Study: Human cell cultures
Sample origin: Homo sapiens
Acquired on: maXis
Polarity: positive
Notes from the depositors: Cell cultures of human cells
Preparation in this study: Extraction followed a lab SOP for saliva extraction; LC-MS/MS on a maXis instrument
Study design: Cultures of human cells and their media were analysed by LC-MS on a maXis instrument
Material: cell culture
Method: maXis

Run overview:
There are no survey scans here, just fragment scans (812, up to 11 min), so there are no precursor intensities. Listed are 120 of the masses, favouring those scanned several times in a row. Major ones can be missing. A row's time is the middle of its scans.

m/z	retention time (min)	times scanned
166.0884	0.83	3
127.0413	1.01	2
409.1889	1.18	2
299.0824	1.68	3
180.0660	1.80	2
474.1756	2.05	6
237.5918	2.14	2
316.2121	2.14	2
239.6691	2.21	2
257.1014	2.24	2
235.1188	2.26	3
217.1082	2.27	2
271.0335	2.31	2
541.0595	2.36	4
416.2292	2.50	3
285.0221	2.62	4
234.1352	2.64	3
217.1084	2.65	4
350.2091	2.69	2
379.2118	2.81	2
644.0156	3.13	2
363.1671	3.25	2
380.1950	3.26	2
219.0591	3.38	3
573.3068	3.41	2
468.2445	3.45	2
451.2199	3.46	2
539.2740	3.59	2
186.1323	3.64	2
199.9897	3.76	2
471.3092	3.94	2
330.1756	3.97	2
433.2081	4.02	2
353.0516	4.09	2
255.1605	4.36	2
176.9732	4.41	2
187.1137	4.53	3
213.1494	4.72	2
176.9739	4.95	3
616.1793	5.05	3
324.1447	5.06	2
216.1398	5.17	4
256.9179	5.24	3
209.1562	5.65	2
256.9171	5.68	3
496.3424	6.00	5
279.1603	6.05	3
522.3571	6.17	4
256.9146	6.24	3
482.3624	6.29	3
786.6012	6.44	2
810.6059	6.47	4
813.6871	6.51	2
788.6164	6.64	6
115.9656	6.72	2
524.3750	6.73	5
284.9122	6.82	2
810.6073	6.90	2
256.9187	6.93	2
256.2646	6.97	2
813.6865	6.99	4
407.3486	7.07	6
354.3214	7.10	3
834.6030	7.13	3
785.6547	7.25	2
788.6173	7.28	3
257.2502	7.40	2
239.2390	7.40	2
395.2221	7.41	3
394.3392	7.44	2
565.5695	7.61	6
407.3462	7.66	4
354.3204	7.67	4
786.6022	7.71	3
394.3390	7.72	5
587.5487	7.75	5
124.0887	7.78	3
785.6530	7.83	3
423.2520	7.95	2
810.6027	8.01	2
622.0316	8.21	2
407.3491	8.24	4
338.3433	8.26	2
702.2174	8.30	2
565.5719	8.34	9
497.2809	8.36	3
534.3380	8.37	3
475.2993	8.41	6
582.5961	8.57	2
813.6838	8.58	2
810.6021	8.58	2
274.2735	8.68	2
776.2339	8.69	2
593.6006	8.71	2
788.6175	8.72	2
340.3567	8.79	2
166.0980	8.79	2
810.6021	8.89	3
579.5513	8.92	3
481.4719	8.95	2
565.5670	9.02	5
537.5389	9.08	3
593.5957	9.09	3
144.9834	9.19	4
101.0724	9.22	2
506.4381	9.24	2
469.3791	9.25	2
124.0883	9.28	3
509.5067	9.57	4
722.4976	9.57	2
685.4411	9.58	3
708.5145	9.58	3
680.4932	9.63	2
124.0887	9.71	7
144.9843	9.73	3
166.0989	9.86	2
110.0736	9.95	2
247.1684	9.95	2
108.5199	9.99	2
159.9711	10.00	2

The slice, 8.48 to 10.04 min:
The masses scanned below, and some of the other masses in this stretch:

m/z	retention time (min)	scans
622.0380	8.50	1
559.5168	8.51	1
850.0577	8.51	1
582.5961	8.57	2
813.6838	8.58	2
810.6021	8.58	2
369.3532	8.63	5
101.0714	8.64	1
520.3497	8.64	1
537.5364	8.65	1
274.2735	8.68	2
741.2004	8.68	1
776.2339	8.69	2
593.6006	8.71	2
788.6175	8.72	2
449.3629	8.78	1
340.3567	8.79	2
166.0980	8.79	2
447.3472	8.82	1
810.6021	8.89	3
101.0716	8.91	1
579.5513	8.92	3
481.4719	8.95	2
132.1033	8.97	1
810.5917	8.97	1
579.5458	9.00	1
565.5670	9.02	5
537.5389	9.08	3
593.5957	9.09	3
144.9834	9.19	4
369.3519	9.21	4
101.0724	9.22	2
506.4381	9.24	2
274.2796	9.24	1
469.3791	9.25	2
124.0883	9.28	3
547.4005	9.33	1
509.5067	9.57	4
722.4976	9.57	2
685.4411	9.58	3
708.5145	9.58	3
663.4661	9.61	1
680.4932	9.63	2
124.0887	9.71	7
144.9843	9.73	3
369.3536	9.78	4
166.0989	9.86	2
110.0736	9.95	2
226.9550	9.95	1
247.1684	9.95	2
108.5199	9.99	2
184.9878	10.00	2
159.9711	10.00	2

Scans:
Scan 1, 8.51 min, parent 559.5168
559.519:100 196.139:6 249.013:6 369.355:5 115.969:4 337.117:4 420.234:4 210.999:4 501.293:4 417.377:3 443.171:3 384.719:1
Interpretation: Ion formula C34H68N2NaO2+; adduct and structure open. This ion alone may not settle the call.

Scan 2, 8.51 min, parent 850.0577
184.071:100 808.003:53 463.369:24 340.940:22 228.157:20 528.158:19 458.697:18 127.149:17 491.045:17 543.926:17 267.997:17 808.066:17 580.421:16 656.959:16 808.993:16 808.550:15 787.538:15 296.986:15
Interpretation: Mass differences fit C3H6 to 808.003. Formula: undetermined. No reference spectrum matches.

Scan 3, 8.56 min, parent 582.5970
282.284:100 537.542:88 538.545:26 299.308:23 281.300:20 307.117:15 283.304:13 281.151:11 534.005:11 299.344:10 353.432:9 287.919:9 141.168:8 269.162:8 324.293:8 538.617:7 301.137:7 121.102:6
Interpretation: Tentative composition C36H76N3O2+. This scan alone may not settle the call.

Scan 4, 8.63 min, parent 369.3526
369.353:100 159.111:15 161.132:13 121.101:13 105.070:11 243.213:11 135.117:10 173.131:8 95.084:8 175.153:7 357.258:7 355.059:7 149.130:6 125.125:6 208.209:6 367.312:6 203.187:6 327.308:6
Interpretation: Tentative composition C27H45+. This scan alone may not settle the call.

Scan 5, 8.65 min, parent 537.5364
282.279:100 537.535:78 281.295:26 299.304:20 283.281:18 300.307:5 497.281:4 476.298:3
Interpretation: C34H69N2O2+; most likely C34H68N2O2 as [M+H]+. No structure assigned. Confidence 0.89. Class: Fatty Acyls. This scan alone may not settle the call.
Ranked candidates for C34H68N2O2 [M+H]+:
- N-[2-(hexadecanoylamino)ethyl]hexadecanamide, CCCCCCCCCCCCCCCC(=O)NCCNC(=O)CCCCCCCCCCCCCCC, p=0.46
- something else, p=0.54

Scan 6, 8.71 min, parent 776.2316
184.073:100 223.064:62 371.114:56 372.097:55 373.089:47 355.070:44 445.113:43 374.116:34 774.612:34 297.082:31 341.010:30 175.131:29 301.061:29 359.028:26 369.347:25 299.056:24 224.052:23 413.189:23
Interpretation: Likely siloxane background ion. This scan alone may not settle the call. Confidence 0.90.

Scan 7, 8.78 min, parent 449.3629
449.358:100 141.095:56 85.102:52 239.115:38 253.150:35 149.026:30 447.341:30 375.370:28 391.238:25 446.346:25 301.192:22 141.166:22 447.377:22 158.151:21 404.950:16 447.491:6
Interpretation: Formula: undetermined. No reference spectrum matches.

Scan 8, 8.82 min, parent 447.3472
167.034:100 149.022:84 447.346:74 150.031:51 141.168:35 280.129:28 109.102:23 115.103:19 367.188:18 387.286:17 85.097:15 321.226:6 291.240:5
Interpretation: [M+H]+ of C28H46O4; a weak lead is CC(C)C(C)OC(=O)CC(C)C1CCC2C3C(O)CC4CC(=O)CCC4(C)C3CCC12C or something close to it. Confidence 0.55. Class: Benzene and substituted derivatives. This scan alone may not settle the call.

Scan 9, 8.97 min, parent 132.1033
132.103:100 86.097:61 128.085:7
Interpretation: Mass differences fit CH2O2 to 86.097. C6H14NO2+; most likely C6H13NO2 as [M+H]+. No structure assigned. This scan alone may not settle the call. Confidence 0.88.
Ranked candidates for C6H13NO2 [M+H]+:
- Leucine, CC(C)CC(N)C(=O)O, p=0.23
- something else, p=0.77

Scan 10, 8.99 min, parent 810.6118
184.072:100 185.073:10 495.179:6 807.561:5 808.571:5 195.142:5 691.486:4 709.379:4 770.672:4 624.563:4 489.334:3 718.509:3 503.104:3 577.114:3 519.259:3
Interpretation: Tentative composition C46H85NO8P+.

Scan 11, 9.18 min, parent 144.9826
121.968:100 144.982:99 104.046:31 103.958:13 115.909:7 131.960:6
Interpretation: Likely inorganic or metal-containing ion. Confidence 0.80.

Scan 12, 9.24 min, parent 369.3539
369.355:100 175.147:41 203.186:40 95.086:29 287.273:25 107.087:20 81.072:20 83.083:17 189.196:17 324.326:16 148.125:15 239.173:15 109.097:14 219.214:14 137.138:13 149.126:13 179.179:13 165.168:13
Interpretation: Ion formula C27H45+; adduct and structure open. This scan alone may not settle the call.

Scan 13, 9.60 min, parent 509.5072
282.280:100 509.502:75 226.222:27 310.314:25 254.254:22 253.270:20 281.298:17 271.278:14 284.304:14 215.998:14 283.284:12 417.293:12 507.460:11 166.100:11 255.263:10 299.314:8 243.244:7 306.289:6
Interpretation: [M+H]+ of C32H64N2O2; a weak lead is N-[2-(tetradecanoylamino)ethyl]hexadecanamide, CCCCCCCCCCCCCCCC(=O)NCCNC(=O)CCCCCCCCCCCCC or something close to it. This scan alone may not settle the call. Confidence 0.68.

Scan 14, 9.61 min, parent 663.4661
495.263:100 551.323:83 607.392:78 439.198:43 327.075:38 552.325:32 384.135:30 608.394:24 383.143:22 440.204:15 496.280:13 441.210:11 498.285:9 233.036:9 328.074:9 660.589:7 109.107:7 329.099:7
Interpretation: Tentative composition C42H64O4P+. This scan alone may not settle the call.

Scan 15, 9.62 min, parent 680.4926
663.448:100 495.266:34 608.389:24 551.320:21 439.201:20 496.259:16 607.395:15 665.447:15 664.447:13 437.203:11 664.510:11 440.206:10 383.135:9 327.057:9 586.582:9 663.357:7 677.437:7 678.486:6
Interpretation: Tentative composition C42H67NO4P+. This scan alone may not settle the call.

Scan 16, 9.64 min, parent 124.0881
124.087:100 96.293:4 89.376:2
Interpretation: Ion formula C6H10N3+; adduct and structure open. This scan alone may not settle the call.

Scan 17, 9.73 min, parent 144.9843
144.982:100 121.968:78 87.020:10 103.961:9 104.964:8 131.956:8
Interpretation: Tentative composition C5H2N2NaS+. This scan alone may not settle the call.

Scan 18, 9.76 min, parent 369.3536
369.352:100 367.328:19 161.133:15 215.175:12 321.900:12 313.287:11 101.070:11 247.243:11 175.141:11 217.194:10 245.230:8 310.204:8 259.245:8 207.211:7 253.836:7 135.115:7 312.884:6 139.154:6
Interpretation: Mass differences fit C4H8 to 313.287. Formula: undetermined. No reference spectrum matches.

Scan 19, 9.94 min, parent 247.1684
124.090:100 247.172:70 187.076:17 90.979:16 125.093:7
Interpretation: Tentative composition C16H23O2+. This scan alone may not settle the call. Confidence 0.84.

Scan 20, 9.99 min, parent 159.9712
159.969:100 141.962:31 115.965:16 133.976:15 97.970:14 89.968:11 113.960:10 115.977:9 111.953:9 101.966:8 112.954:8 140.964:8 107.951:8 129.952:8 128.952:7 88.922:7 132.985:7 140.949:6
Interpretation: Likely inorganic or metal-containing ion. This scan alone may not settle the call. Confidence 0.78.

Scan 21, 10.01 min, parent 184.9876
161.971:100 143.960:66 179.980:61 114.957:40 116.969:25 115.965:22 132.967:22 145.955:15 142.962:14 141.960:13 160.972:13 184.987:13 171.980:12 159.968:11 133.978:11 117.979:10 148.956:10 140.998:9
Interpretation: Likely inorganic or metal-containing ion. Confidence 0.80.

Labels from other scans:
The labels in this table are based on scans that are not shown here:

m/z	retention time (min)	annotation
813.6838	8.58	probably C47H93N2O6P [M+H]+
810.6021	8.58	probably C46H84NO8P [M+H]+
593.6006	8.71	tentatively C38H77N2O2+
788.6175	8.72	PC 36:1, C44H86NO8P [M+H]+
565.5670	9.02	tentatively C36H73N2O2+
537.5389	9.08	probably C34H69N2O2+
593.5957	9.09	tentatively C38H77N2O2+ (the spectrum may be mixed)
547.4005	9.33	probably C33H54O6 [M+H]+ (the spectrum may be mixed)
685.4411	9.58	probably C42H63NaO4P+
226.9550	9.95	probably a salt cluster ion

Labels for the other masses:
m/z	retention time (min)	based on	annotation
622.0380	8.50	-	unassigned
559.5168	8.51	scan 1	probably C34H68N2NaO2+
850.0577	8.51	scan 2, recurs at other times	unassigned (perhaps background, or a peak's tail)
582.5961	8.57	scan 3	tentatively C36H76N3O2+
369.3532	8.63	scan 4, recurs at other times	tentatively C27H45+ (perhaps background, or a peak's tail)
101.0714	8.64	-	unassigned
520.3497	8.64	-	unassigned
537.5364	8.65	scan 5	probably C34H68N2O2 [M+H]+
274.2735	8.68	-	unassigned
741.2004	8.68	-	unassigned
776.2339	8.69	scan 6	probably a siloxane background ion
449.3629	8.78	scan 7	unassigned
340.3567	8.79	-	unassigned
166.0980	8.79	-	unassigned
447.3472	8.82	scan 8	tentatively CC(C)C(C)OC(=O)CC(C)C1CCC2C3C(O)CC4CC(=O)CCC4(C)C3CCC12C or an isomer, C28H46O4 [M+H]+
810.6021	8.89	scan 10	tentatively C46H85NO8P+
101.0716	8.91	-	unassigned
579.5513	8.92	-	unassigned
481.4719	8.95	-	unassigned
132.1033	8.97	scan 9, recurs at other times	probably C6H13NO2 [M+H]+ (perhaps background, or a peak's tail)
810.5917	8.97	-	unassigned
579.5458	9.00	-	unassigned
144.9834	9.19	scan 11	probably an inorganic or metal-containing ion
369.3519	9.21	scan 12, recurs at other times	probably C27H45+ (perhaps background, or a peak's tail)
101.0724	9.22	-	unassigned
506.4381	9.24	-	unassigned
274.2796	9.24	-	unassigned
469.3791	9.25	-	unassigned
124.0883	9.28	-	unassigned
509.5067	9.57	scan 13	tentatively N-[2-(tetradecanoylamino)ethyl]hexadecanamide or an isomer, C32H64N2O2 [M+H]+, usually a lab contaminant
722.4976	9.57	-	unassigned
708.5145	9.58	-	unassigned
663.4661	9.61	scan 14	tentatively C42H64O4P+
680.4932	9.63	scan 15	tentatively C42H67NO4P+
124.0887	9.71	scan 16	probably C6H10N3+
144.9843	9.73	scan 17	tentatively C5H2N2NaS+
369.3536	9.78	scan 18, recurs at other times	unassigned (perhaps background, or a peak's tail)
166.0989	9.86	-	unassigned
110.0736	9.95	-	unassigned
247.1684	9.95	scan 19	tentatively C16H23O2+
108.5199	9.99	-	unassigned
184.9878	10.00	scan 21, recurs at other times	probably an inorganic or metal-containing ion (perhaps background, or a peak's tail)
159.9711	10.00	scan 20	probably an inorganic or metal-containing ion